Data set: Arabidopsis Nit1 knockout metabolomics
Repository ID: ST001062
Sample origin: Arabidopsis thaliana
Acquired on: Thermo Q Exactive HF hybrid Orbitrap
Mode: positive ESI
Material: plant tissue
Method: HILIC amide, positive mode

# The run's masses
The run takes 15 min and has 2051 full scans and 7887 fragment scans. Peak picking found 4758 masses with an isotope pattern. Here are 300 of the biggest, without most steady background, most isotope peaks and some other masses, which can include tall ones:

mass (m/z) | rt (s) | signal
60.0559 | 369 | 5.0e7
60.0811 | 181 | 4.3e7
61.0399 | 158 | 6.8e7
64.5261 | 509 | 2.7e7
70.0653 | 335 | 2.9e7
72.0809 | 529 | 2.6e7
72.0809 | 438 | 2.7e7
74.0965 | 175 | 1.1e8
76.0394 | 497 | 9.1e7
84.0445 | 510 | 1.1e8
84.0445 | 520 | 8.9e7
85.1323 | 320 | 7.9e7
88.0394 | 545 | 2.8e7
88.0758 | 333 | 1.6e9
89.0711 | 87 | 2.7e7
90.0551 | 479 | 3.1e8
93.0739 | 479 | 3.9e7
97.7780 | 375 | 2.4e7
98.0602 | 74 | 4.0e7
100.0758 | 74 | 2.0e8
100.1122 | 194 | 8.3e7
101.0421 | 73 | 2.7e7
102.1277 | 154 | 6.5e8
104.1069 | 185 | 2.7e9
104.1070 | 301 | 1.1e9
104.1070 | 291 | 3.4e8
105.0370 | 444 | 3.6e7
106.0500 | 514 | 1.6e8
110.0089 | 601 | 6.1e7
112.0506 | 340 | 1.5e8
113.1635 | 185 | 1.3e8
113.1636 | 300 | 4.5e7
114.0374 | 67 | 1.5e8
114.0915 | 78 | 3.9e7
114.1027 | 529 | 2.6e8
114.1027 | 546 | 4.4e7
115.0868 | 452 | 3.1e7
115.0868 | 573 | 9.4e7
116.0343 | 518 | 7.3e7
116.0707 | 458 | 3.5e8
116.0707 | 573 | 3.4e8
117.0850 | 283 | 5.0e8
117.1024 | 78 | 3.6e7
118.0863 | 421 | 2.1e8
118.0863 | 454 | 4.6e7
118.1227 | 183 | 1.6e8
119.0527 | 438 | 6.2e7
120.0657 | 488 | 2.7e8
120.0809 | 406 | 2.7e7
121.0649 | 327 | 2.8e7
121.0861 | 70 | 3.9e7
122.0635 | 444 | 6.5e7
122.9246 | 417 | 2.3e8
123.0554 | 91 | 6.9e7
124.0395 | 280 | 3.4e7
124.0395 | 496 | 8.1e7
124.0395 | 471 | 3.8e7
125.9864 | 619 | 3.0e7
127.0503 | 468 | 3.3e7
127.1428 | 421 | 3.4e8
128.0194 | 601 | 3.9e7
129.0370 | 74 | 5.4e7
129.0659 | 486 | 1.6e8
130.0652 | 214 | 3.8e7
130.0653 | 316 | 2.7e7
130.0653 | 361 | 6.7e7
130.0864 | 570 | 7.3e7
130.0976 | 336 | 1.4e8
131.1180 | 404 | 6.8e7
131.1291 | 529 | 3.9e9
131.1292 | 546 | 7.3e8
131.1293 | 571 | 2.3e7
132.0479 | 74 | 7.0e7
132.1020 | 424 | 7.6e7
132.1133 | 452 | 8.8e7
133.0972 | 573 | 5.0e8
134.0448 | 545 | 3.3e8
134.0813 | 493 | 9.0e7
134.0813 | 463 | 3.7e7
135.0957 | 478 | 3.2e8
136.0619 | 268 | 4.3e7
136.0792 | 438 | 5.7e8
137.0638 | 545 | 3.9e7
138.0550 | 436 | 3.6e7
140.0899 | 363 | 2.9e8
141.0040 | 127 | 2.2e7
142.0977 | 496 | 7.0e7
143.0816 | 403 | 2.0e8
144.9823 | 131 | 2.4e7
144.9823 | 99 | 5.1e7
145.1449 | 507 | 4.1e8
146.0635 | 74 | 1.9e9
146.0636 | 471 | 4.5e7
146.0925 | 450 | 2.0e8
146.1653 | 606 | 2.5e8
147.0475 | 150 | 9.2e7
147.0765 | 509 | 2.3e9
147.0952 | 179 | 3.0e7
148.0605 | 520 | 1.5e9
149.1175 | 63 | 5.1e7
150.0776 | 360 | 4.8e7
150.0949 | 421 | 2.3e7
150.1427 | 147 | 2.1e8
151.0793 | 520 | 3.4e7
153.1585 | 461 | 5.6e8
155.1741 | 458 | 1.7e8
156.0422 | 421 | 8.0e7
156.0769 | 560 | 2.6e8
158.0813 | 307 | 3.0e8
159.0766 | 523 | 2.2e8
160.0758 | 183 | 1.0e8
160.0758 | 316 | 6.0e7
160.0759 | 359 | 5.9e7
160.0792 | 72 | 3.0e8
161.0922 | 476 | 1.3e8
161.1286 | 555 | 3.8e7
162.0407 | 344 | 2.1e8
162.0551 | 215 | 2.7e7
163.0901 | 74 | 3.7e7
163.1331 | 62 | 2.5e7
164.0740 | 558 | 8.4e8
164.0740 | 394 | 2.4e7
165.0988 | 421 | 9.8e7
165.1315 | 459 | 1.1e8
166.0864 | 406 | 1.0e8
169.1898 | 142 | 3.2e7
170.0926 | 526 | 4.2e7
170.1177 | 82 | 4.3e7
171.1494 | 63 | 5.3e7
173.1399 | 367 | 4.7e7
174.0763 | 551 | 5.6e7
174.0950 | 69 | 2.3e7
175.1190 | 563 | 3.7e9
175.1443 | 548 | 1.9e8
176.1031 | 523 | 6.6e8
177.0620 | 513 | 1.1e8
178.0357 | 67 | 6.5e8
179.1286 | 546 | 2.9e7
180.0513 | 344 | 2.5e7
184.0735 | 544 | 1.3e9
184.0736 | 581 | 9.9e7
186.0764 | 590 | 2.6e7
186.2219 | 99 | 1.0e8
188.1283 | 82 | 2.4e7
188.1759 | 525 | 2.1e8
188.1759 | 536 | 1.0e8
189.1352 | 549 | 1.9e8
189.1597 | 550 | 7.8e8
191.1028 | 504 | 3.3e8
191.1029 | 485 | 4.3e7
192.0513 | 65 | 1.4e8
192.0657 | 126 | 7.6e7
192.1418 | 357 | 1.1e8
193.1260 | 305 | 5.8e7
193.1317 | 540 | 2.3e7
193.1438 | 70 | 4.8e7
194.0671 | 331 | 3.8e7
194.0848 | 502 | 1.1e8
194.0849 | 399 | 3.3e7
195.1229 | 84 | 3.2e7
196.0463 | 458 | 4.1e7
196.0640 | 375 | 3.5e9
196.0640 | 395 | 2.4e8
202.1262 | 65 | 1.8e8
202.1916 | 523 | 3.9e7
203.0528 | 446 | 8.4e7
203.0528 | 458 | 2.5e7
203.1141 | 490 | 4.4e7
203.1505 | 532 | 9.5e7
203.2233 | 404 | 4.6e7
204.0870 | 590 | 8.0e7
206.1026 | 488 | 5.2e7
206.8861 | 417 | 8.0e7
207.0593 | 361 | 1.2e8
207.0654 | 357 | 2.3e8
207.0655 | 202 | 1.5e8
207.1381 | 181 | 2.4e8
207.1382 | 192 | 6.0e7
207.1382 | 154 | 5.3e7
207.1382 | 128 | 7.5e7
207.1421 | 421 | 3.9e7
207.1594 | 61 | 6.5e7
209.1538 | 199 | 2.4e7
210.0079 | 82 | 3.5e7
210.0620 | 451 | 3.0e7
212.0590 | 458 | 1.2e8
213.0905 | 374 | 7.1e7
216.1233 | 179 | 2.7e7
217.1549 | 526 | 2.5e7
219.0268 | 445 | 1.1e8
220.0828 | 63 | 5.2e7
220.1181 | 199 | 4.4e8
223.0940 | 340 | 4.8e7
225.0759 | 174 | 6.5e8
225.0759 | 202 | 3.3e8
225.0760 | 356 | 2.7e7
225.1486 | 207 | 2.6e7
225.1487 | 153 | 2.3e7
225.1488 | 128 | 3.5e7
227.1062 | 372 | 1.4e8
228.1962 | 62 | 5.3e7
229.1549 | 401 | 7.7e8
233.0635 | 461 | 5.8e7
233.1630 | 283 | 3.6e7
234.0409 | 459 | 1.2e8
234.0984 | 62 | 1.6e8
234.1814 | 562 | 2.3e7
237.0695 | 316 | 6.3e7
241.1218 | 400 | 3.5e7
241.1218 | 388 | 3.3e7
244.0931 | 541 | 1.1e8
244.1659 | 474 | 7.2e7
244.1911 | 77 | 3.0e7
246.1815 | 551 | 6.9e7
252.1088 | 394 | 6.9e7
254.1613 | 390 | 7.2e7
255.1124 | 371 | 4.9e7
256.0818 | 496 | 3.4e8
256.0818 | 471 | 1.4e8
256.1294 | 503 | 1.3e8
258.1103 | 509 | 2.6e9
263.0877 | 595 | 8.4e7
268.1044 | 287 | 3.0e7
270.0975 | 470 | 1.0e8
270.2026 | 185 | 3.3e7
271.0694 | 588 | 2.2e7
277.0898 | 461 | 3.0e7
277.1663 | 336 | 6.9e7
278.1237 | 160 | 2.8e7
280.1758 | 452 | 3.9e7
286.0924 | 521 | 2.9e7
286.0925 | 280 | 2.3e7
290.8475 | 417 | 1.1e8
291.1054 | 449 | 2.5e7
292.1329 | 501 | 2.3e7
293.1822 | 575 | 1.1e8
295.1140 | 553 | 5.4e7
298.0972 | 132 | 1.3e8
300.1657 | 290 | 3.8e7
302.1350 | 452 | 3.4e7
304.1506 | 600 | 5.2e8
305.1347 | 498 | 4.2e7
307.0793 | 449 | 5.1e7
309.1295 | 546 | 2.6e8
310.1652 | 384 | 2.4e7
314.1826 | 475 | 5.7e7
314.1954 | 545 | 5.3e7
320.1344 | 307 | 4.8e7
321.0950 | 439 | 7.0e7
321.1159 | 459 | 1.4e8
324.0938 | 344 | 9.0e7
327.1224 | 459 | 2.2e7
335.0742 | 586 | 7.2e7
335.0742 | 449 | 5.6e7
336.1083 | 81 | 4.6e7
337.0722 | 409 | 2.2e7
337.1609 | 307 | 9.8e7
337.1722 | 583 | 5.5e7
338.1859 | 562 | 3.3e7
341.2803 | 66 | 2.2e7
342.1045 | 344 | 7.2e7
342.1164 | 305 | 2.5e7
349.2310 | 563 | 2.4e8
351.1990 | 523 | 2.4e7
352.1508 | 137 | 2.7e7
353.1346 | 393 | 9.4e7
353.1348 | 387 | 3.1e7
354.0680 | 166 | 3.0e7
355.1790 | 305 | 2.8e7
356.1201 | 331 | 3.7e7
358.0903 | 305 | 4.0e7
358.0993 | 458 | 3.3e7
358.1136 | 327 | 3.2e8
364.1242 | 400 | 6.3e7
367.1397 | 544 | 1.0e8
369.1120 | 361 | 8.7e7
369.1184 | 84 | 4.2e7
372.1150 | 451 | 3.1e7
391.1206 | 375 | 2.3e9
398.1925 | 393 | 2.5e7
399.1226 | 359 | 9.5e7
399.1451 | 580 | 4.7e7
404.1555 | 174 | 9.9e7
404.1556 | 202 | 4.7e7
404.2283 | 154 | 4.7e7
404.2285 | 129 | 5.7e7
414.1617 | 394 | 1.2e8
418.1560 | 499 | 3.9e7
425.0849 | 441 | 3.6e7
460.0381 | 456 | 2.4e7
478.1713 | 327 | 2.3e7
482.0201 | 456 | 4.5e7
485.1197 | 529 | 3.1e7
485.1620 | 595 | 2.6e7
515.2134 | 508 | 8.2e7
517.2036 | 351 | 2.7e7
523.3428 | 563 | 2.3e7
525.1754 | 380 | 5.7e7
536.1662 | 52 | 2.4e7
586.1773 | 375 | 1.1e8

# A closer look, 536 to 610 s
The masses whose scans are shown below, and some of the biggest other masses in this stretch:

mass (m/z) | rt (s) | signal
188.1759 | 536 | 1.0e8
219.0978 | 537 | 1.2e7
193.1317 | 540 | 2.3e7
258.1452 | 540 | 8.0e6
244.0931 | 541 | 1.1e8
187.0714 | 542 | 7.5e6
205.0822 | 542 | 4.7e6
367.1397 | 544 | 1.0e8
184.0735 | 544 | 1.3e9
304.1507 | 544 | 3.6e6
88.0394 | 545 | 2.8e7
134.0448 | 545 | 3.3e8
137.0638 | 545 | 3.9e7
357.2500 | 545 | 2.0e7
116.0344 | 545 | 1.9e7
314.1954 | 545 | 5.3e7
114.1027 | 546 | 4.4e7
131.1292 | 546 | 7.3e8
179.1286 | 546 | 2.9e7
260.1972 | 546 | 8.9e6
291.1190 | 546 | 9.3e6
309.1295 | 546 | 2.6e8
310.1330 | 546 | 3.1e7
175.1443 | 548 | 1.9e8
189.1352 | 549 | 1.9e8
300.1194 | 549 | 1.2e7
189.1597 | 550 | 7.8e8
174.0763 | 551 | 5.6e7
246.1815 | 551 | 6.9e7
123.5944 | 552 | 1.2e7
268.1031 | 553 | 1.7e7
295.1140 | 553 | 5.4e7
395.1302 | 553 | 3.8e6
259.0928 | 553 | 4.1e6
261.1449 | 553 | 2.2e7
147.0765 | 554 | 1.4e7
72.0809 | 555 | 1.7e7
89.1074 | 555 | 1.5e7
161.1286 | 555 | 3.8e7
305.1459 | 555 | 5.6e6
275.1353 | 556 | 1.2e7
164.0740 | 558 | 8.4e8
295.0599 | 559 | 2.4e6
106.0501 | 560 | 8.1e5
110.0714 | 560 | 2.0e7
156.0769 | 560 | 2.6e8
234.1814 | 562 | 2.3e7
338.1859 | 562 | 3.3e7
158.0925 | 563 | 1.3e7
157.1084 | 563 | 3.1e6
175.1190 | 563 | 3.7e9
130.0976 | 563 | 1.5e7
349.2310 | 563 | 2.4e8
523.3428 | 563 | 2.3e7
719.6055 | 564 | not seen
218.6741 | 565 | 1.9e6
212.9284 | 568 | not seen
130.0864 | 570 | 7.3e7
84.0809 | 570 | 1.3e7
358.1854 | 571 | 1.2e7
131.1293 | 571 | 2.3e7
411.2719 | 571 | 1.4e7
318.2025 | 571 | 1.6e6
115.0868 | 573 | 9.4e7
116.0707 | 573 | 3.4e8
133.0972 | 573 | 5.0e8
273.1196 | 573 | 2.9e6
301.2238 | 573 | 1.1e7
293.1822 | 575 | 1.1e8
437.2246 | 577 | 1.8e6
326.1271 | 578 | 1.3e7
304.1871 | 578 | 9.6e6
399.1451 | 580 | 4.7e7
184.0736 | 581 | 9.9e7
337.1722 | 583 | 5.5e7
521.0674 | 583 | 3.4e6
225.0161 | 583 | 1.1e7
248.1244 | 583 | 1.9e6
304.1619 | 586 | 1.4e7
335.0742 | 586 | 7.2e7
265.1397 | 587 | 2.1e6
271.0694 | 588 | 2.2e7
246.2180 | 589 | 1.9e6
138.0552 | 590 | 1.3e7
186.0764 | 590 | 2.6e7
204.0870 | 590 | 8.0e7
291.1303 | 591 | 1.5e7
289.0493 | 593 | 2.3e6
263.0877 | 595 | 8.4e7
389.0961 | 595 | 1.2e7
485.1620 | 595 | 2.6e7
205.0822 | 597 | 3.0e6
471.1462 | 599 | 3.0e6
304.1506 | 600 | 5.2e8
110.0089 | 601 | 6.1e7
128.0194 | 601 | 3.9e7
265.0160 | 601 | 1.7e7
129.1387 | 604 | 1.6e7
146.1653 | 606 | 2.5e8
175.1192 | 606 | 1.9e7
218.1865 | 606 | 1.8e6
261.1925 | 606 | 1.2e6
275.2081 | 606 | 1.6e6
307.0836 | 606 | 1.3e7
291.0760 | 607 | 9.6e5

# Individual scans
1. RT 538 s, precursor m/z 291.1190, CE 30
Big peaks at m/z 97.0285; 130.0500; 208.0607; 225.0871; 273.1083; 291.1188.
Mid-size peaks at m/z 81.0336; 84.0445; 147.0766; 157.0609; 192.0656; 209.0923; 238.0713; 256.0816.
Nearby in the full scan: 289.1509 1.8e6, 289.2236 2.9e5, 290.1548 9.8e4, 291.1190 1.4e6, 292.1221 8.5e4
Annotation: C11H19N2O7+; most likely C11H18N2O7 as [M+H]+. No structure assigned. Estimated probability 0.75. Likely class: Carboxylic acids and derivatives.
Peak formulas, by exact mass: 291.1188 = C11H19N2O7+ (precursor); 273.1083 = C11H17N2O6+ loss of H2O; 256.0816 = C11H14NO6+ loss of H2O + NH3; 238.0713 = C11H12NO5+ loss of 2 H2O + NH3; 225.0871 = C10H13N2O4+; 209.0923 = C10H13N2O3+; 208.0607 = C10H10NO4+; 192.0656 = C10H10NO3+; 157.0609 = C6H9N2O3+; 147.0766 = C5H11N2O3+; 130.0500 = C5H8NO3+; 97.0285 = C5H5O2+; 84.0445 = C4H6NO+; 81.0336 = C5H5O+
Possible structures (probability): Chrysopine, NC(=O)CCC1NCC2(OCC(O)C(O)C2O)OC1=O as [M+H]+ (25%); NC(=O)CCC(NCC(=O)C(O)C(O)C(O)CO)C(=O)O as [M+H-H2O]+ (21%); none of these (54%)

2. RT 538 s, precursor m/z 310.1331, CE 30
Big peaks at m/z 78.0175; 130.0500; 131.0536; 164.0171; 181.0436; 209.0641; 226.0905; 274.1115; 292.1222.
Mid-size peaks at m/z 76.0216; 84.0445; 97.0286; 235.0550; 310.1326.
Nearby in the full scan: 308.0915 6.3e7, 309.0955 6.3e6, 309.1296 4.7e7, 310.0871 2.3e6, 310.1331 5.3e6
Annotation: Ion formula C11H21N2O8+; adduct and structure open. The selected precursor is its M+1 isotope peak.

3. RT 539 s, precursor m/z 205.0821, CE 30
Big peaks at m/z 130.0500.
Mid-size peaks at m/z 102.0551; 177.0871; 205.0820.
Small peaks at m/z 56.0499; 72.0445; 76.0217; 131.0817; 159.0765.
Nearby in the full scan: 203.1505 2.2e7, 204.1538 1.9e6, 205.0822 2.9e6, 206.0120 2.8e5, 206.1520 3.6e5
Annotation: C7H13N2O5+; most likely C7H12N2O5 as [M+H]+. No structure assigned. Estimated probability 0.80. Likely class: Carboxylic acids and derivatives.
Peak formulas, by exact mass: 205.0820 = C7H13N2O5+ (precursor); 177.0871 = C6H13N2O4+ loss of CO; 130.0500 = C5H8NO3+ loss of C2H5NO2; 102.0551 = C4H8NO2+; 56.0499 = C3H6N+
Possible structures for C7H12N2O5 [M+H]+ (probability): glycyl-glutamate, NCC(=O)NC(CCC(=O)O)C(=O)O (8%); Glutamylglycine, NC(CCC(=O)NCC(=O)O)C(=O)O (5%); none of these (87%)

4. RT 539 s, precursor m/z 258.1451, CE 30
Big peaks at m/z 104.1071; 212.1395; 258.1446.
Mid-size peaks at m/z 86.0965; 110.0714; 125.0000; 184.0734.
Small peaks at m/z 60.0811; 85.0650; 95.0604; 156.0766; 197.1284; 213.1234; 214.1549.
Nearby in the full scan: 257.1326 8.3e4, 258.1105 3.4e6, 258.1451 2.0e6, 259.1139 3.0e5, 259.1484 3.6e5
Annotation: Tentative composition C11H20N3O4+. Estimated probability 0.79. The spectrum may be mixed.
Peak formulas, by exact mass: 258.1446 = C11H20N3O4+ (precursor); 212.1395 = C10H18N3O2+ loss of CH2O2; 110.0714 = C5H8N3+; 104.1071 = C5H14NO+; 86.0965 = C5H12N+

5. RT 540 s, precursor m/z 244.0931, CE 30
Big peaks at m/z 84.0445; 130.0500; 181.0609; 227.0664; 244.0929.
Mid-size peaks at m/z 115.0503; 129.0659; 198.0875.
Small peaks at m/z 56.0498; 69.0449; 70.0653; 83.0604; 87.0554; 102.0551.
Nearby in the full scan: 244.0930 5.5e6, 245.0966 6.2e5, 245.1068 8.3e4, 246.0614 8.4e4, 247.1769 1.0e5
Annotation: [M+H]+ of C9H13N3O5, probably gamma-Glutamyl-beta-cyanoalanine, N#CCC(NC(=O)CCC(N)C(=O)O)C(=O)O. Estimated probability 0.74. Likely class: Carboxylic acids and derivatives.
Peak formulas, by exact mass: 244.0929 = C9H14N3O5+ (precursor); 227.0664 = C9H11N2O5+ loss of NH3; 198.0875 = C8H12N3O3+ loss of CH2O2; 181.0609 = C8H9N2O3+ loss of CH5NO2; 130.0500 = C5H8NO3+; 129.0659 = C5H9N2O2+; 115.0503 = C4H7N2O2+; 84.0445 = C4H6NO+; 83.0604 = C4H7N2+
Possible structures for C9H13N3O5 [M+H]+ (probability): gamma-Glutamyl-beta-cyanoalanine, N#CCC(NC(=O)CCC(N)C(=O)O)C(=O)O (74%); none of these (26%)

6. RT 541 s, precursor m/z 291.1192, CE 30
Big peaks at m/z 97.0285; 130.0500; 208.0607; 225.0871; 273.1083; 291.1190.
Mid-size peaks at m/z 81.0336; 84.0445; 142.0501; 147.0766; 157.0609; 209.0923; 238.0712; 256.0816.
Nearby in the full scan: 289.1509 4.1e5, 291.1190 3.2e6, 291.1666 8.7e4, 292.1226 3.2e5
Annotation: C11H19N2O7+; most likely C11H18N2O7 as [M+H]+. No structure assigned. Estimated probability 0.75. Likely class: Carboxylic acids and derivatives.
Peak formulas, by exact mass: 291.1190 = C11H19N2O7+ (precursor); 273.1083 = C11H17N2O6+ loss of H2O; 256.0816 = C11H14NO6+ loss of H2O + NH3; 238.0712 = C11H12NO5+ loss of 2 H2O + NH3; 225.0871 = C10H13N2O4+; 209.0923 = C10H13N2O3+; 208.0607 = C10H10NO4+; 157.0609 = C6H9N2O3+; 147.0766 = C5H11N2O3+; 142.0501 = C6H8NO3+; 130.0500 = C5H8NO3+; 97.0285 = C5H5O2+; 84.0445 = C4H6NO+; 81.0336 = C5H5O+
Possible structures (probability): Chrysopine, NC(=O)CCC1NCC2(OCC(O)C(O)C2O)OC1=O as [M+H]+ (25%); NC(=O)CCC(NCC(=O)C(O)C(O)C(O)CO)C(=O)O as [M+H-H2O]+ (21%); none of these (54%)

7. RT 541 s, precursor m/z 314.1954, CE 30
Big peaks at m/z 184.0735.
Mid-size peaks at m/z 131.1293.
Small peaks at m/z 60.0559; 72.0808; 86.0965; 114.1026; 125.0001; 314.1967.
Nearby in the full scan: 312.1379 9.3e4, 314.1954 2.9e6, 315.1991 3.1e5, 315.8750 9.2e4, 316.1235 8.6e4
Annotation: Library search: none. Formula candidates: C15H25N5NaO+, score 0.18. By mass alone: 131.1293 C5H15N4+.

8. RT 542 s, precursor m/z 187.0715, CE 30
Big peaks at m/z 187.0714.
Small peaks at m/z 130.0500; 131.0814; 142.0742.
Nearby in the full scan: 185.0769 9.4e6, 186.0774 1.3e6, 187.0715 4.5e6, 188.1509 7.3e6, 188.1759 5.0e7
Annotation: Ion formula C7H11N2O4+; adduct and structure open. Estimated probability 0.93.
Peak formulas, by exact mass: 187.0714 = C7H11N2O4+ (precursor); 131.0814 = C5H11N2O2+ loss of C2O2; 130.0500 = C5H8NO3+ loss of C2H3NO

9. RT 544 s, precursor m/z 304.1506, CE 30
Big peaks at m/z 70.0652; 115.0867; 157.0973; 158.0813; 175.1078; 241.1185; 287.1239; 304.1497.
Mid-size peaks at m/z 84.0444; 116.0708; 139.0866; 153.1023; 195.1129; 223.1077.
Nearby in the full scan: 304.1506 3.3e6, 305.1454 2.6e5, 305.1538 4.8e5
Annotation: C12H22N3O6+; most likely C12H21N3O6 as [M+H]+. No structure assigned. Estimated probability 1.00. Likely class: Carboxylic acids and derivatives.
Peak formulas, by exact mass: 304.1497 = C12H22N3O6+ (precursor); 287.1239 = C12H19N2O6+ loss of NH3; 241.1185 = C11H17N2O4+ loss of CH5NO2; 223.1077 = C11H15N2O3+; 195.1129 = C10H15N2O2+; 175.1078 = C7H15N2O3+; 158.0813 = C7H12NO3+; 157.0973 = C7H13N2O2+; 153.1023 = C8H13N2O+; 139.0866 = C7H11N2O+; 116.0708 = C5H10NO2+; 115.0867 = C5H11N2O+; 84.0444 = C4H6NO+; 70.0652 = C4H8N+
Possible structures for C12H21N3O6 [M+H]+ (probability): CC(=O)NC(CCCNC(=O)CCC(N)C(=O)O)C(=O)O (in silico) (13%); N5-Acetyl-N2-gamma-L-glutamyl-L-ornithine, CC(=O)NCCCC(NC(=O)CCC(N)C(=O)O)C(=O)O (10%); none of these (77%)

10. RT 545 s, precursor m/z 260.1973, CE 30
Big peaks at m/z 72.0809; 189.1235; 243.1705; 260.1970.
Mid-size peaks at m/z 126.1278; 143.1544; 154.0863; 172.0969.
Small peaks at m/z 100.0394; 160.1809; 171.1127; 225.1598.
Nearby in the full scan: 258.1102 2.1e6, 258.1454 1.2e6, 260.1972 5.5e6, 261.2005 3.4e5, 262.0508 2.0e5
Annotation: C12H26N3O3+; most likely C12H25N3O3 as [M+H]+. No structure assigned. Estimated probability 0.99.
Peak formulas, by exact mass: 260.1970 = C12H26N3O3+ (precursor); 243.1705 = C12H23N2O3+ loss of NH3; 189.1235 = C8H17N2O3+ loss of C4H9N; 172.0969 = C8H14NO3+ loss of C4H12N2; 143.1544 = C8H19N2+; 126.1278 = C8H16N+; 72.0809 = C4H10N+
Possible structures for C12H25N3O3 [M+H]+ (probability): NCCCCNCCCCNC(=O)CCC(=O)O (in silico) (22%); none of these (78%)

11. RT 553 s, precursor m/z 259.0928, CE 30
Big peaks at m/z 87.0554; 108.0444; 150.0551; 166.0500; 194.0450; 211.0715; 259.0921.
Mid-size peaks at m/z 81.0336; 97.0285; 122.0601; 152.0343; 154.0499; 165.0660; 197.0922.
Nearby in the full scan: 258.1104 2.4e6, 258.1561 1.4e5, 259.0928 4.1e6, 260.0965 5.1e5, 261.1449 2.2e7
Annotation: Ion formula C10H15N2O6+; adduct and structure open. Estimated probability 0.99.
Peak formulas, by exact mass: 259.0921 = C10H15N2O6+ (precursor); 211.0715 = C9H11N2O4+ loss of CH4O2; 197.0922 = C9H13N2O3+ loss of CH2O3; 194.0450 = C9H8NO4+; 166.0500 = C8H8NO3+ loss of C2H7NO3; 165.0660 = C8H9N2O2+ loss of C2H6O4; 154.0499 = C7H8NO3+; 152.0343 = C7H6NO3+; 150.0551 = C8H8NO2+; 122.0601 = C7H8NO+; 108.0444 = C6H6NO+; 97.0285 = C5H5O2+; 87.0554 = C3H7N2O+; 81.0336 = C5H5O+

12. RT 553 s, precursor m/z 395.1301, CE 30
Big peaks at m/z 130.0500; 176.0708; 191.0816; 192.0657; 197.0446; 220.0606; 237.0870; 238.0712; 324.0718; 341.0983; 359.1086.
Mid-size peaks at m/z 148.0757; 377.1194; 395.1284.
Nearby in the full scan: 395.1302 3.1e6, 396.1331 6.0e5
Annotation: C14H23N2O11+; most likely C14H22N2O11 as [M+H]+. No structure assigned. Estimated probability 0.99. Likely class: Carboxylic acids and derivatives.
Peak formulas, by exact mass: 395.1284 = C14H23N2O11+ (precursor); 377.1194 = C14H21N2O10+ loss of H2O; 359.1086 = C14H19N2O9+ loss of 2 H2O; 341.0983 = C14H17N2O8+ loss of 3 H2O; 324.0718 = C14H14NO8+; 238.0712 = C11H12NO5+; 237.0870 = C11H13N2O4+; 220.0606 = C11H10NO4+; 197.0446 = C9H9O5+; 192.0657 = C10H10NO3+; 191.0816 = C10H11N2O2+; 176.0708 = C10H10NO2+; 148.0757 = C9H10NO+; 130.0500 = C5H8NO3+

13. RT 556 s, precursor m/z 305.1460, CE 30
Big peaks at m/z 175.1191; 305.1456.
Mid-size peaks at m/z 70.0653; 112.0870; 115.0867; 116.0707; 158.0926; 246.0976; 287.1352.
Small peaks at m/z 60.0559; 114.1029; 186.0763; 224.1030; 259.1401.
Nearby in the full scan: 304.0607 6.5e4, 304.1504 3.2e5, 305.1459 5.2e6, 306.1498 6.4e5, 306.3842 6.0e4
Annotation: C11H21N4O6+; most likely C11H20N4O6 as [M+H]+. No structure assigned. Estimated probability 1.00. Likely class: Carboxylic acids and derivatives.
Peak formulas, by exact mass: 305.1456 = C11H21N4O6+ (precursor); 287.1352 = C11H19N4O5+ loss of H2O; 259.1401 = C10H19N4O4+ loss of CH2O2; 246.0976 = C10H16NO6+ loss of CH5N3; 224.1030 = C10H14N3O3+; 186.0763 = C8H12NO4+; 175.1191 = C6H15N4O2+; 158.0926 = C6H12N3O2+; 116.0707 = C5H10NO2+; 115.0867 = C5H11N2O+; 114.1029 = C5H12N3+; 112.0870 = C5H10N3+; 70.0653 = C4H8N+

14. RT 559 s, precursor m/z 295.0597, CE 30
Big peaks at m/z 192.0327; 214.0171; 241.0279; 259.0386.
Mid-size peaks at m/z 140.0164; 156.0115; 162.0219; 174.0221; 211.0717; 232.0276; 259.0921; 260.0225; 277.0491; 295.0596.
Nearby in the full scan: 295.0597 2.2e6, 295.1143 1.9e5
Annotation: C9H15N2O7S+; most likely C9H14N2O7S as [M+H]+. No structure assigned. Estimated probability 0.96. Likely class: Carboxylic acids and derivatives.
Peak formulas, by exact mass: 295.0596 = C9H15N2O7S+ (precursor); 277.0491 = C9H13N2O6S+ loss of H2O; 260.0225 = C9H10NO6S+ loss of H2O + NH3; 259.0386 = C9H11N2O5S+ loss of 2 H2O; 241.0279 = C9H9N2O4S+ loss of 3 H2O; 232.0276 = C8H10NO5S+ loss of CH5NO2; 214.0171 = C8H8NO4S+; 211.0717 = C9H11N2O4+; 192.0327 = C6H10NO4S+; 174.0221 = C6H8NO3S+; 162.0219 = C5H8NO3S+; 156.0115 = C6H6NO2S+; 140.0164 = C6H6NOS+

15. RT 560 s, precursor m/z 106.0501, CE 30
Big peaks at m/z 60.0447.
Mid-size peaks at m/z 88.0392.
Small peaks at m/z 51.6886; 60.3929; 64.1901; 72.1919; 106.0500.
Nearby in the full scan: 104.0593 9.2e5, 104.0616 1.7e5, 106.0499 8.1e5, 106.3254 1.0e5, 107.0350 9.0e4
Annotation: [M+H]+ of C3H7NO3: SERINE, NC(CO)C(=O)O. Estimated probability 0.92. Likely class: Carboxylic acids and derivatives.
Peak formulas, by exact mass: 106.0500 = C3H8NO3+ (precursor); 88.0392 = C3H6NO2+ loss of H2O; 60.0447 = C2H6NO+ loss of CH2O2
Possible structures for C3H7NO3 [M+H]+ (probability): SERINE, NC(CO)C(=O)O (92%); none of these (8%)

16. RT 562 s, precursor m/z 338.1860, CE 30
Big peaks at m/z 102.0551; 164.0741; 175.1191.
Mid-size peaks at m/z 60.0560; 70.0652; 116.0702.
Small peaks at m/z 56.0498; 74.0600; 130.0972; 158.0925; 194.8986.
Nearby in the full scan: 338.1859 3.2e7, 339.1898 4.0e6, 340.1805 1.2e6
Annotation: Ion C12H28N5O4S+; neutral C12H27N5O4S, RDBE 2; structure open.
Peak formulas, by exact mass: 175.1191 = C6H15N4O2+; 164.0741 = C6H14NO2S+; 116.0702 = C5H10NO2+; 102.0551 = C4H8NO2+; 74.0600 = C3H8NO+; 70.0652 = C4H8N+

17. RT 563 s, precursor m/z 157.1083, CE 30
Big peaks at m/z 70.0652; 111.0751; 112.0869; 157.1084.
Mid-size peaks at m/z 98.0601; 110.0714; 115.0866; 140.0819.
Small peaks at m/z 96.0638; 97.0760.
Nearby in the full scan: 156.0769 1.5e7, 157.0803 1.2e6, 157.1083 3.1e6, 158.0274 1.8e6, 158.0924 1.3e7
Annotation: Ion formula C6H13N4O+; adduct and structure open. Estimated probability 1.00. Likely class: Carboxylic acids and derivatives.
Peak formulas, by exact mass: 157.1084 = C6H13N4O+ (precursor); 140.0819 = C6H10N3O+ loss of NH3; 115.0866 = C5H11N2O+ loss of CH2N2; 112.0869 = C5H10N3+ loss of CH3NO; 110.0714 = C5H8N3+ loss of CH5NO; 98.0601 = C5H8NO+ loss of CH5N3; 70.0652 = C4H8N+ loss of C2H5N3O

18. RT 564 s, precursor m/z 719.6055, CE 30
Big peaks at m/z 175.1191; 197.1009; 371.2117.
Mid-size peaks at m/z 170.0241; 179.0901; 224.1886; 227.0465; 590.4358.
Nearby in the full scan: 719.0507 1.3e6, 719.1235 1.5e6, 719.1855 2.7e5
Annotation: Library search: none. Formula candidates: C42H79N4O5+, score 0.10.

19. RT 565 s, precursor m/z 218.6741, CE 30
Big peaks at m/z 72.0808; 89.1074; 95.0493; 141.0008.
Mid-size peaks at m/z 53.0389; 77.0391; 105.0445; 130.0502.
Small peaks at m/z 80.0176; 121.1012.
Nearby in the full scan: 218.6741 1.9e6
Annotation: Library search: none. No confident formula.

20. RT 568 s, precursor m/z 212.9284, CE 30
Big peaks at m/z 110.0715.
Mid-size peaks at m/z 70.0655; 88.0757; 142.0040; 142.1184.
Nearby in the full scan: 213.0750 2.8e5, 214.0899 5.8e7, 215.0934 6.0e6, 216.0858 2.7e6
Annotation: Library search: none. No confident formula.

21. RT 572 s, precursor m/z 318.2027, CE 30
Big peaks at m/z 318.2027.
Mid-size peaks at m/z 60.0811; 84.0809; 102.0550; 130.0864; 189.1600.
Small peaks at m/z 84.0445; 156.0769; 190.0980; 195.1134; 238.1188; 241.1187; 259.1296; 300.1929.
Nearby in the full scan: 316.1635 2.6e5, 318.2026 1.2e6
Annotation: C14H28N3O5+; most likely C14H27N3O5 as [M+H]+. No structure assigned. Estimated probability 0.75. Likely class: Carboxylic acids and derivatives.
Peak formulas, by exact mass: 318.2027 = C14H28N3O5+ (precursor); 300.1929 = C14H26N3O4+ loss of H2O; 259.1296 = C11H19N2O5+ loss of C3H9N; 241.1187 = C11H17N2O4+; 238.1188 = C11H16N3O3+; 189.1600 = C9H21N2O2+; 156.0769 = C6H10N3O2+; 130.0864 = C6H12NO2+; 102.0550 = C4H8NO2+; 84.0809 = C5H10N+; 84.0445 = C4H6NO+; 60.0811 = C3H10N+

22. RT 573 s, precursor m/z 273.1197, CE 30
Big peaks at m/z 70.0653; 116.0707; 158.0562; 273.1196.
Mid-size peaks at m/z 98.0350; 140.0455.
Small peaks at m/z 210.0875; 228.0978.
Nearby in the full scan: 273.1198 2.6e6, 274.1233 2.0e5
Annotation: C10H17N4O5+; most likely C10H16N4O5 as [M+H]+. No structure assigned. Estimated probability 0.96. Likely class: Carboxylic acids and derivatives.
Peak formulas, by exact mass: 273.1196 = C10H17N4O5+ (precursor); 210.0875 = C9H12N3O3+ loss of CH5NO2; 158.0562 = C5H8N3O3+; 140.0455 = C5H6N3O2+; 116.0707 = C5H10NO2+; 98.0350 = C3H4N3O+; 70.0653 = C4H8N+
Possible structures for C10H16N4O5 [M+H]+ (probability): NC(CCCN=C1NC(=O)C(CC(=O)O)N1)C(=O)O (in silico) (21%); none of these (79%)

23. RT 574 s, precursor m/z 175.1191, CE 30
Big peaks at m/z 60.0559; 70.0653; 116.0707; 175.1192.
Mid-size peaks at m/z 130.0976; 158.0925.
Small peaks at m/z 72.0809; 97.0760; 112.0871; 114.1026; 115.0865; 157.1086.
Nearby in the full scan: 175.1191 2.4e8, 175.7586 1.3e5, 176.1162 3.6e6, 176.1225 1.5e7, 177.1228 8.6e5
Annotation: [M+H]+, C6H14N4O2, NC(N)=NCCCC(N)C(=O)O, Arginine [level 2]. Belongs to Organic acids and derivatives / Carboxylic acids and derivatives.
Peak formulas, by exact mass: 175.1192 = C6H15N4O2+ (precursor); 158.0925 = C6H12N3O2+ loss of NH3; 157.1086 = C6H13N4O+ loss of H2O; 130.0976 = C5H12N3O+ loss of CH3NO; 116.0707 = C5H10NO2+ loss of CH5N3; 115.0865 = C5H11N2O+ loss of CH4N2O; 114.1026 = C5H12N3+ loss of CH3NO2; 112.0871 = C5H10N3+ loss of CH5NO2; 72.0809 = C4H10N+; 70.0653 = C4H8N+

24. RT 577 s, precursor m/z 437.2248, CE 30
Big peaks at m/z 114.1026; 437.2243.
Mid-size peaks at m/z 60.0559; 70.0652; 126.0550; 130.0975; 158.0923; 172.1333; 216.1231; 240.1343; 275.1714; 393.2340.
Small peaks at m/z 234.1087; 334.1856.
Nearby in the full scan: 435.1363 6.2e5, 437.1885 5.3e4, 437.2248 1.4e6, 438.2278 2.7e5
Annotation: Tentative composition C17H33N4O9+. Estimated probability 0.86.
Peak formulas, by exact mass: 437.2243 = C17H33N4O9+ (precursor); 393.2340 = C16H33N4O7+ loss of CO2; 334.1856 = C15H28NO7+; 275.1714 = C11H23N4O4+; 240.1343 = C11H18N3O3+; 234.1087 = C8H16N3O5+; 216.1231 = C10H18NO4+; 172.1333 = C9H18NO2+; 158.0923 = C6H12N3O2+; 130.0975 = C5H12N3O+; 126.0550 = C6H8NO2+; 114.1026 = C5H12N3+; 70.0652 = C4H8N+

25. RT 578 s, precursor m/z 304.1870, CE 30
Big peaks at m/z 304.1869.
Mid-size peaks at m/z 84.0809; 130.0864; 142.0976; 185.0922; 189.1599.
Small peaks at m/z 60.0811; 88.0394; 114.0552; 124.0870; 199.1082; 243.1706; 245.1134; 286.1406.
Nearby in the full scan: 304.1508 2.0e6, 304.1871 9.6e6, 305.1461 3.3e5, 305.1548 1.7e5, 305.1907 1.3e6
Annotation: Tentative composition C13H26N3O5+. Estimated probability 0.81.
Peak formulas, by exact mass: 304.1869 = C13H26N3O5+ (precursor); 245.1134 = C10H17N2O5+ loss of C3H9N; 243.1706 = C12H23N2O3+ loss of CH3NO2; 199.1082 = C9H15N2O3+; 189.1599 = C9H21N2O2+; 185.0922 = C8H13N2O3+; 142.0976 = C6H12N3O+; 130.0864 = C6H12NO2+; 124.0870 = C6H10N3+; 114.0552 = C5H8NO2+; 88.0394 = C3H6NO2+; 84.0809 = C5H10N+; 60.0811 = C3H10N+

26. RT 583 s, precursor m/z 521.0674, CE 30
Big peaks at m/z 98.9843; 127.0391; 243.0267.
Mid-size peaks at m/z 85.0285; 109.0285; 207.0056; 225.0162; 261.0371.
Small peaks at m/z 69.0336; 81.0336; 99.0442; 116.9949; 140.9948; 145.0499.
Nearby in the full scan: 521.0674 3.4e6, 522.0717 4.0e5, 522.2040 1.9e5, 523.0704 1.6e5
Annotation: Ion formula C12H27O18P2+; adduct and structure open. Estimated probability 0.99. Likely class: Organooxygen compounds.
Peak formulas, by exact mass: 261.0371 = C6H14O9P+; 243.0267 = C6H12O8P+; 225.0162 = C6H10O7P+; 207.0056 = C6H8O6P+; 127.0391 = C6H7O3+; 109.0285 = C6H5O2+; 98.9843 = H4O4P+; 85.0285 = C4H5O2+

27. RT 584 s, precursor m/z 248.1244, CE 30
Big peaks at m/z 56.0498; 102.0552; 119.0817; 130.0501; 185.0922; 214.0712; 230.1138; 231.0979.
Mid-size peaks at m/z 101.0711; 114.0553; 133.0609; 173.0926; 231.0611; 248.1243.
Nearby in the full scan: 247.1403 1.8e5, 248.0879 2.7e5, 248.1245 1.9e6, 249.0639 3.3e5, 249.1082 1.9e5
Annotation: C9H18N3O5+; most likely C9H17N3O5 as [M+H]+. No structure assigned. Estimated probability 0.99. Likely class: Carboxylic acids and derivatives.
Peak formulas, by exact mass: 248.1243 = C9H18N3O5+ (precursor); 231.0979 = C9H15N2O5+ loss of NH3; 230.1138 = C9H16N3O4+ loss of H2O; 185.0922 = C8H13N2O3+ loss of CH5NO2; 173.0926 = C7H13N2O3+ loss of C2H5NO2; 133.0609 = C4H9N2O3+; 130.0501 = C5H8NO3+; 119.0817 = C4H11N2O2+; 114.0553 = C5H8NO2+; 102.0552 = C4H8NO2+; 101.0711 = C4H9N2O+; 56.0498 = C3H6N+

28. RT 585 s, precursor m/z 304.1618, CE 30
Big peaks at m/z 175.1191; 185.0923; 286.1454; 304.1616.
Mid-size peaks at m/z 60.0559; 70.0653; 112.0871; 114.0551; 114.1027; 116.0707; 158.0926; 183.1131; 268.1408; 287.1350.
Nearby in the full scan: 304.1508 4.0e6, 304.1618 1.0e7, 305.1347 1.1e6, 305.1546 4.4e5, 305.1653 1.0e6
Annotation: C11H22N5O5+; most likely C11H21N5O5 as [M+H]+. No structure assigned. Estimated probability 0.99. Likely class: Carboxylic acids and derivatives.
Peak formulas, by exact mass: 304.1616 = C11H22N5O5+ (precursor); 287.1350 = C11H19N4O5+ loss of NH3; 268.1408 = C11H18N5O3+ loss of 2 H2O; 185.0923 = C8H13N2O3+; 183.1131 = C9H15N2O2+; 175.1191 = C6H15N4O2+; 158.0926 = C6H12N3O2+; 116.0707 = C5H10NO2+; 114.1027 = C5H12N3+; 114.0551 = C5H8NO2+; 112.0871 = C5H10N3+; 70.0653 = C4H8N+
Possible structures for C11H21N5O5 [M+H]+ (probability): gamma-Glutamylarginine, N=C(N)NCCCC(NC(=O)CCC(N)C(=O)O)C(=O)O (14%); N=C(N)NCCCC(NC(CCC(N)=O)C(=O)O)C(=O)O (in silico) (11%); none of these (75%)

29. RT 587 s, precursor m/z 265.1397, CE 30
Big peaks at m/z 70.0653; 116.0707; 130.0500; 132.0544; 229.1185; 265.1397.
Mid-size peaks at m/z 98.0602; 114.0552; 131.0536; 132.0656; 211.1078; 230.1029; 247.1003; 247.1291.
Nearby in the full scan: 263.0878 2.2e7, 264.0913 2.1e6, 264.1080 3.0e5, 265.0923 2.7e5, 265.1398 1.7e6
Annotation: C10H21N2O6+; most likely C10H20N2O6 as [M+H]+. No structure assigned. Estimated probability 0.95. Likely class: Carboxylic acids and derivatives.
Peak formulas, by exact mass: 265.1397 = C10H21N2O6+ (precursor); 247.1291 = C10H19N2O5+ loss of H2O; 230.1029 = C10H16NO5+ loss of H2O + NH3; 229.1185 = C10H17N2O4+ loss of 2 H2O; 211.1078 = C10H15N2O3+ loss of 3 H2O; 132.0656 = C5H10NO3+; 130.0500 = C5H8NO3+; 116.0707 = C5H10NO2+; 114.0552 = C5H8NO2+; 98.0602 = C5H8NO+; 70.0653 = C4H8N+

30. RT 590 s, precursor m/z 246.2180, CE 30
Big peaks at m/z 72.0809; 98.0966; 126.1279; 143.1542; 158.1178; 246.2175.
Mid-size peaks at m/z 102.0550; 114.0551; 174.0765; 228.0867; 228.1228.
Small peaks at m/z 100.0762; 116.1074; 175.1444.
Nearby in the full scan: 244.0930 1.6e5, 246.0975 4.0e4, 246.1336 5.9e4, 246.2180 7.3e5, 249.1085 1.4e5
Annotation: C12H28N3O2+; most likely C12H27N3O2 as [M+H]+. No structure assigned. Estimated probability 0.97.
Peak formulas, by exact mass: 246.2175 = C12H28N3O2+ (precursor); 175.1444 = C8H19N2O2+ loss of C4H9N; 158.1178 = C8H16NO2+ loss of C4H12N2; 143.1542 = C8H19N2+; 126.1279 = C8H16N+; 116.1074 = C6H14NO+; 114.0551 = C5H8NO2+; 102.0550 = C4H8NO2+; 98.0966 = C6H12N+; 72.0809 = C4H10N+

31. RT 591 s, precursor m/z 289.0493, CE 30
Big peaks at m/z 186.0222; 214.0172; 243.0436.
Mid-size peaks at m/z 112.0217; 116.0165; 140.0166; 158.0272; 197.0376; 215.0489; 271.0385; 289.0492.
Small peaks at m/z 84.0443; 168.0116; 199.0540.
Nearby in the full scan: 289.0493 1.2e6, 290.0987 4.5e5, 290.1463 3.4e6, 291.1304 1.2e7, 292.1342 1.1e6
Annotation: C10H13N2O6S+; most likely C10H12N2O6S as [M+H]+. No structure assigned. Estimated probability 0.91. Likely class: Carboxylic acids and derivatives.
Peak formulas, by exact mass: 289.0492 = C10H13N2O6S+ (precursor); 271.0385 = C10H11N2O5S+ loss of H2O; 243.0436 = C9H11N2O4S+ loss of CH2O2; 215.0489 = C8H11N2O3S+ loss of C2H2O3; 214.0172 = C8H8NO4S+ loss of C2H5NO2; 197.0376 = C8H9N2O2S+ loss of C2H4O4; 186.0222 = C7H8NO3S+; 158.0272 = C6H8NO2S+; 140.0166 = C6H6NOS+; 116.0165 = C4H6NOS+; 112.0217 = C5H6NS+

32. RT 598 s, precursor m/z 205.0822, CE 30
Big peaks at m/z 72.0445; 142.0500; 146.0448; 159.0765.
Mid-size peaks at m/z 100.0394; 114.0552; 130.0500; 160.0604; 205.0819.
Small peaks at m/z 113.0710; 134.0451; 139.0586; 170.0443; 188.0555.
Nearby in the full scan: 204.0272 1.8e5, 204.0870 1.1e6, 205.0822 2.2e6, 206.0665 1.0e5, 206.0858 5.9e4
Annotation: C7H13N2O5+; most likely C7H12N2O5 as [M+H]+. No structure assigned. Estimated probability 0.90. Likely class: Carboxylic acids and derivatives. This scan alone may not settle the call.
Peak formulas, by exact mass: 205.0819 = C7H13N2O5+ (precursor); 160.0604 = C6H10NO4+ loss of CH3NO; 159.0765 = C6H11N2O3+ loss of CH2O2; 146.0448 = C5H8NO4+ loss of C2H5NO; 142.0500 = C6H8NO3+ loss of CH5NO2; 130.0500 = C5H8NO3+ loss of C2H5NO2; 114.0552 = C5H8NO2+ loss of C2H5NO3; 113.0710 = C5H9N2O+ loss of C2H4O4; 100.0394 = C4H6NO2+; 72.0445 = C3H6NO+

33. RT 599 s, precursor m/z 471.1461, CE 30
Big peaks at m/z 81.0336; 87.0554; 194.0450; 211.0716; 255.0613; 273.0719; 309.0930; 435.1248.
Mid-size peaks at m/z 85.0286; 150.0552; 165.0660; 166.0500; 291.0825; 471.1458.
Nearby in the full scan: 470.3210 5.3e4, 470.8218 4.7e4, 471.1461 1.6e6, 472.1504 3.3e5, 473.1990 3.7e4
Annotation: C16H27N2O14+; most likely C16H26N2O14 as [M+H]+. No structure assigned. Estimated probability 0.95.
Peak formulas, by exact mass: 471.1458 = C16H27N2O14+ (precursor); 435.1248 = C16H23N2O12+ loss of 2 H2O; 309.0930 = C10H17N2O9+; 291.0825 = C10H15N2O8+; 273.0719 = C10H13N2O7+; 255.0613 = C10H11N2O6+; 211.0716 = C9H11N2O4+; 194.0450 = C9H8NO4+; 166.0500 = C8H8NO3+; 165.0660 = C8H9N2O2+; 150.0552 = C8H8NO2+; 87.0554 = C3H7N2O+; 85.0286 = C4H5O2+; 81.0336 = C5H5O+

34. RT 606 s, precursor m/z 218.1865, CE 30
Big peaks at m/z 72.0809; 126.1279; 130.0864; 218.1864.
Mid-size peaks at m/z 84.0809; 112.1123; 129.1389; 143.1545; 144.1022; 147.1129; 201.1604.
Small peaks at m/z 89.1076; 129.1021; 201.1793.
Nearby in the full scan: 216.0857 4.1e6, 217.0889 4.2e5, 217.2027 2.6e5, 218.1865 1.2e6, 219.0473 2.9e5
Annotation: C10H24N3O2+; most likely C10H23N3O2 as [M+H]+. No structure assigned. Estimated probability 0.99. Likely class: Carboximidic acids and derivatives.
Peak formulas, by exact mass: 218.1864 = C10H24N3O2+ (precursor); 201.1604 = C10H21N2O2+ loss of NH3; 147.1129 = C6H15N2O2+ loss of C4H9N; 144.1022 = C7H14NO2+ loss of C3H10N2; 143.1545 = C8H19N2+ loss of C2H5NO2; 130.0864 = C6H12NO2+ loss of C4H12N2; 129.1389 = C7H17N2+ loss of C3H7NO2; 126.1279 = C8H16N+ loss of C2H8N2O2; 112.1123 = C7H14N+; 89.1076 = C4H13N2+; 84.0809 = C5H10N+; 72.0809 = C4H10N+
Possible structures for C10H23N3O2 [M+H]+ (probability): NCCCCNCCCCNC(=O)CO (in silico) (16%); none of these (84%)

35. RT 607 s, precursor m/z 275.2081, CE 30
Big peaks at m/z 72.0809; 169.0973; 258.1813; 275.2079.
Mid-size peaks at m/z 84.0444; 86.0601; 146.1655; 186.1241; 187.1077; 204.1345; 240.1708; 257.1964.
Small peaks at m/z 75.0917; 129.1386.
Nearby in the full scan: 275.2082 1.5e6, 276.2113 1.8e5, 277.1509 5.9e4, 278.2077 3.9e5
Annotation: C12H27N4O3+; most likely C12H26N4O3 as [M+H]+. No structure assigned. Estimated probability 1.00. Likely class: Carboxylic acids and derivatives.
Peak formulas, by exact mass: 275.2079 = C12H27N4O3+ (precursor); 258.1813 = C12H24N3O3+ loss of NH3; 240.1708 = C12H22N3O2+ loss of H2O + NH3; 204.1345 = C8H18N3O3+ loss of C4H9N; 187.1077 = C8H15N2O3+ loss of C4H12N2; 186.1241 = C8H16N3O2+ loss of C4H11NO; 146.1655 = C7H20N3+; 129.1386 = C7H17N2+; 86.0601 = C4H8NO+; 84.0444 = C4H6NO+; 75.0917 = C3H11N2+; 72.0809 = C4H10N+
Possible structures for C12H26N4O3 [M+H]+ (probability): NCCCCNCCCNC(=O)C(N)CCC(=O)O (in silico) (16%); NCCCNCCCCNC(=O)CCC(N)C(=O)O (4%); none of these (80%)

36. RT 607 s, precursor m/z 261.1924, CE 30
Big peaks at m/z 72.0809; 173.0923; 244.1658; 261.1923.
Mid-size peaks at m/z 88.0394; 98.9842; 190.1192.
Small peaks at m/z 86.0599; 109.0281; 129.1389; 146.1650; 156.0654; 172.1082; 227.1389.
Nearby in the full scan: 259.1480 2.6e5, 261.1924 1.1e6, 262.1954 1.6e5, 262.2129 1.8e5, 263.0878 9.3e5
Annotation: C11H25N4O3+; most likely C11H24N4O3 as [M+H]+. No structure assigned. Estimated probability 1.00. Likely class: Carboxylic acids and derivatives.
Peak formulas, by exact mass: 261.1923 = C11H25N4O3+ (precursor); 244.1658 = C11H22N3O3+ loss of NH3; 190.1192 = C7H16N3O3+ loss of C4H9N; 173.0923 = C7H13N2O3+ loss of C4H12N2; 172.1082 = C7H14N3O2+ loss of C4H11NO; 146.1650 = C7H20N3+; 129.1389 = C7H17N2+; 109.0281 = C6H5O2+; 88.0394 = C3H6NO2+; 86.0599 = C4H8NO+; 72.0809 = C4H10N+
Possible structures for C11H24N4O3 [M+H]+ (probability): NCCCCNCCCNC(=O)C(N)CC(=O)O (in silico) (16%); none of these (84%)

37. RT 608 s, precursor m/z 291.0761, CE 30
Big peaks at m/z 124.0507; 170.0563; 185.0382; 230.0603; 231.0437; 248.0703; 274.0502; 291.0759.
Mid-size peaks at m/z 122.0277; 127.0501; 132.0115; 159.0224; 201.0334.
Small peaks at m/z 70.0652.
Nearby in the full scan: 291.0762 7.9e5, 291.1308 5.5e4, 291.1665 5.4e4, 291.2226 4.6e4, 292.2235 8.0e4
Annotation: C9H15N4O5S+; most likely C9H14N4O5S as [M+H]+. No structure assigned. Estimated probability 0.94. Likely class: Carboxylic acids and derivatives.
Peak formulas, by exact mass: 291.0759 = C9H15N4O5S+ (precursor); 274.0502 = C9H12N3O5S+ loss of NH3; 248.0703 = C8H14N3O4S+ loss of HNCO; 231.0437 = C8H11N2O4S+ loss of CH4N2O; 230.0603 = C8H12N3O3S+ loss of CH3NO2; 201.0334 = C7H9N2O3S+ loss of C2H6N2O2; 185.0382 = C7H9N2O2S+; 170.0563 = C6H8N3O3+; 159.0224 = C5H7N2O2S+; 132.0115 = C4H6NO2S+; 127.0501 = C5H7N2O2+; 124.0507 = C5H6N3O+; 122.0277 = C3H8NO2S+; 70.0652 = C4H8N+

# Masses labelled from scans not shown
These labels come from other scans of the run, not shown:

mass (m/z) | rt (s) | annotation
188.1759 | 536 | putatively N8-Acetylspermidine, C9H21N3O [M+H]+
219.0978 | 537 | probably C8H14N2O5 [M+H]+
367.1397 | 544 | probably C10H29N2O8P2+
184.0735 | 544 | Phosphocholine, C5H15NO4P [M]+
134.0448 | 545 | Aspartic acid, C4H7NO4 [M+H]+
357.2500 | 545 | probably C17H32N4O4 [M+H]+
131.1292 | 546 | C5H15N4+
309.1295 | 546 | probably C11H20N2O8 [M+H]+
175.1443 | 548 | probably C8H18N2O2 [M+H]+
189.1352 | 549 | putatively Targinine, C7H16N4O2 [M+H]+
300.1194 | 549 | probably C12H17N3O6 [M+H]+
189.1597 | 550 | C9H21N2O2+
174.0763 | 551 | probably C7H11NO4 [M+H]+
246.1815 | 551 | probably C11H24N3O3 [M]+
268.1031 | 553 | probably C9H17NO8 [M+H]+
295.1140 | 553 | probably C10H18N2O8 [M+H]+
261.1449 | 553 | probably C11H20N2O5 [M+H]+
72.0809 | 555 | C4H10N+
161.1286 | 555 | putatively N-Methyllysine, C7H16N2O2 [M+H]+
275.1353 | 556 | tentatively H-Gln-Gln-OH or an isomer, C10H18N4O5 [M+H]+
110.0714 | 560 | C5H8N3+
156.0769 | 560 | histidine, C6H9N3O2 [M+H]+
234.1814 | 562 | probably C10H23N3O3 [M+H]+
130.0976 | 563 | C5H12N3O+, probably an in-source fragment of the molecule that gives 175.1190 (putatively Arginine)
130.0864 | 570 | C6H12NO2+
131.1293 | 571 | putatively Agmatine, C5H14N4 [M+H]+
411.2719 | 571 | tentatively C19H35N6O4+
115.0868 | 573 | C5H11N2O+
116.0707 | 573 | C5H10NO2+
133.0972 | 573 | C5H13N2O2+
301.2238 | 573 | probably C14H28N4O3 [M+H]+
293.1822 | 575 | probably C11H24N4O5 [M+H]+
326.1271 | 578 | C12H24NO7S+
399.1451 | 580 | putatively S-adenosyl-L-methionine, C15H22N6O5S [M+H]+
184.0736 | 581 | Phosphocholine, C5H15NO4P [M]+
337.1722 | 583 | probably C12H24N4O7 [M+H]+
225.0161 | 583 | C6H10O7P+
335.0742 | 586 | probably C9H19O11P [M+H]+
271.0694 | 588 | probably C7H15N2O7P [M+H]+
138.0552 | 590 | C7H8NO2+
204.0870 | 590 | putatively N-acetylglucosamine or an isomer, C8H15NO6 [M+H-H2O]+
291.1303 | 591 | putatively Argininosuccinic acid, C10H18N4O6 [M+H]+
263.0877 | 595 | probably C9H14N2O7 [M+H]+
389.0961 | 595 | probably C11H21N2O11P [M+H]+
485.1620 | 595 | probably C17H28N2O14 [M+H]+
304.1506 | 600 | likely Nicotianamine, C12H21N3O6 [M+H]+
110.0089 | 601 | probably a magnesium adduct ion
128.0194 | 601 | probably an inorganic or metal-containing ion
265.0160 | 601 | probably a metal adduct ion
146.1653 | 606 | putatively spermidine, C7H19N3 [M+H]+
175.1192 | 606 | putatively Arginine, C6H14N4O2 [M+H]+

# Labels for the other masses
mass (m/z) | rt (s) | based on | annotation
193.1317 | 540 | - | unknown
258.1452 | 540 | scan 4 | tentatively C11H20N3O4+ (the spectrum may be mixed)
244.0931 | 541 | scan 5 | likely gamma-Glutamyl-beta-cyanoalanine, C9H13N3O5 [M+H]+
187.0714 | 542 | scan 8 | C7H11N2O4+
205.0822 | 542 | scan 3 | probably C7H12N2O5 [M+H]+
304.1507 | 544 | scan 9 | probably C12H21N3O6 [M+H]+
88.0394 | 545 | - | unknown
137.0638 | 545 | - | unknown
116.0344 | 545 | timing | probably [M+H-H2O]+ of the molecule that gives 134.0448 (Aspartic acid)
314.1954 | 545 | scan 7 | unknown
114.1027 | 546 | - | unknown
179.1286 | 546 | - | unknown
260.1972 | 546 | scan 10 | probably C12H25N3O3 [M+H]+
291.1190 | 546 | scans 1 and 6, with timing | probably [M+H-H2O]+ of the molecule that gives 309.1295 (C11H20N2O8)
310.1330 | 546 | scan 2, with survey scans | probably an isotope peak of 309.1295
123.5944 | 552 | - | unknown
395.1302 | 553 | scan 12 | probably C14H22N2O11 [M+H]+
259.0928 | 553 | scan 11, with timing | probably [M+H-2H2O]+ of the molecule that gives 295.1140 (C10H18N2O8)
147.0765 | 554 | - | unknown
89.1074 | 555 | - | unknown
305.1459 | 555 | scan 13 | probably C11H20N4O6 [M+H]+
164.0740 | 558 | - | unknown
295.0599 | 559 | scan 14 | probably C9H14N2O7S [M+H]+
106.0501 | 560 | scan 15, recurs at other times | SERINE, C3H7NO3 [M+H]+ (perhaps background, or a peak's tail)
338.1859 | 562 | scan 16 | C12H28N5O4S+
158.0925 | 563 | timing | probably [M+H-NH3]+ of the molecule that gives 175.1190 (putatively Arginine)
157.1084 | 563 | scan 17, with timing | probably [M+H-H2O]+ of the molecule that gives 175.1190 (putatively Arginine)
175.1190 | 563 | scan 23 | putatively Arginine, C6H14N4O2 [M+H]+
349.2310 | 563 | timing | probably [2M+H]+ of the molecule that gives 175.1190 (putatively Arginine)
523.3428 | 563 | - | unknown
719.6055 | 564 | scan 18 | unknown
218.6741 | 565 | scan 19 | unknown
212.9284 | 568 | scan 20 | unknown
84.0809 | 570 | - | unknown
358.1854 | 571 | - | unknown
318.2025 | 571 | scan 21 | probably C14H27N3O5 [M+H]+
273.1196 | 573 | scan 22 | probably C10H16N4O5 [M+H]+
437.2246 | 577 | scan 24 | tentatively C17H33N4O9+
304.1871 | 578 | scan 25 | tentatively C13H26N3O5+
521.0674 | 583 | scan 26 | C12H27O18P2+
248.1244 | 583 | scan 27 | probably C9H17N3O5 [M+H]+
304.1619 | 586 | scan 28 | probably C11H21N5O5 [M+H]+
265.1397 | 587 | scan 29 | probably C10H20N2O6 [M+H]+
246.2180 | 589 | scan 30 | probably C12H27N3O2 [M+H]+
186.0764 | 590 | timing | probably [M+H-2H2O]+ of the molecule that gives 204.0870 (putatively N-acetylglucosamine or an isomer)
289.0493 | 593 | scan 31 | probably C10H12N2O6S [M+H]+
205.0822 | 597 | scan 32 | probably C7H12N2O5 [M+H]+
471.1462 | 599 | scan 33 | probably C16H26N2O14 [M+H]+
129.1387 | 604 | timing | probably [M+H-NH3]+ of the molecule that gives 146.1653 (putatively spermidine)
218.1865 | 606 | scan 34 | probably C10H23N3O2 [M+H]+
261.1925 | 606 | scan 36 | probably C11H24N4O3 [M+H]+
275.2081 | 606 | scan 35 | probably C12H26N4O3 [M+H]+
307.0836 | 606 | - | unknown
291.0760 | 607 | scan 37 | probably C9H14N4O5S [M+H]+

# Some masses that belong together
- At 545 s, 2 masses probably come from one molecule, Aspartic acid (C4H7NO4): 134.0448 [M+H]+ and 116.0344 [M+H-H2O]+.
- At 546 s, 2 masses probably come from one molecule, C11H20N2O8: 309.1295 [M+H]+ and 291.1190 [M+H-H2O]+.
- At 553 s, 2 masses probably come from one molecule, C10H18N2O8: 295.1140 [M+H]+ and 259.0928 [M+H-2H2O]+.
- At 563 s, 5 masses probably come from one molecule, putatively Arginine (C6H14N4O2): 175.1190 [M+H]+, 157.1084 [M+H-H2O]+, 349.2310 [2M+H]+, 158.0925 [M+H-NH3]+ and 130.0976 fragment.
- At 590 s, 2 masses probably come from one molecule, putatively N-acetylglucosamine or an isomer (C8H15NO6): 204.0870 [M+H-H2O]+ and 186.0764 [M+H-2H2O]+.
- At 606 s, 2 masses probably come from one molecule, putatively spermidine (C7H19N3): 146.1653 [M+H]+ and 129.1387 [M+H-NH3]+.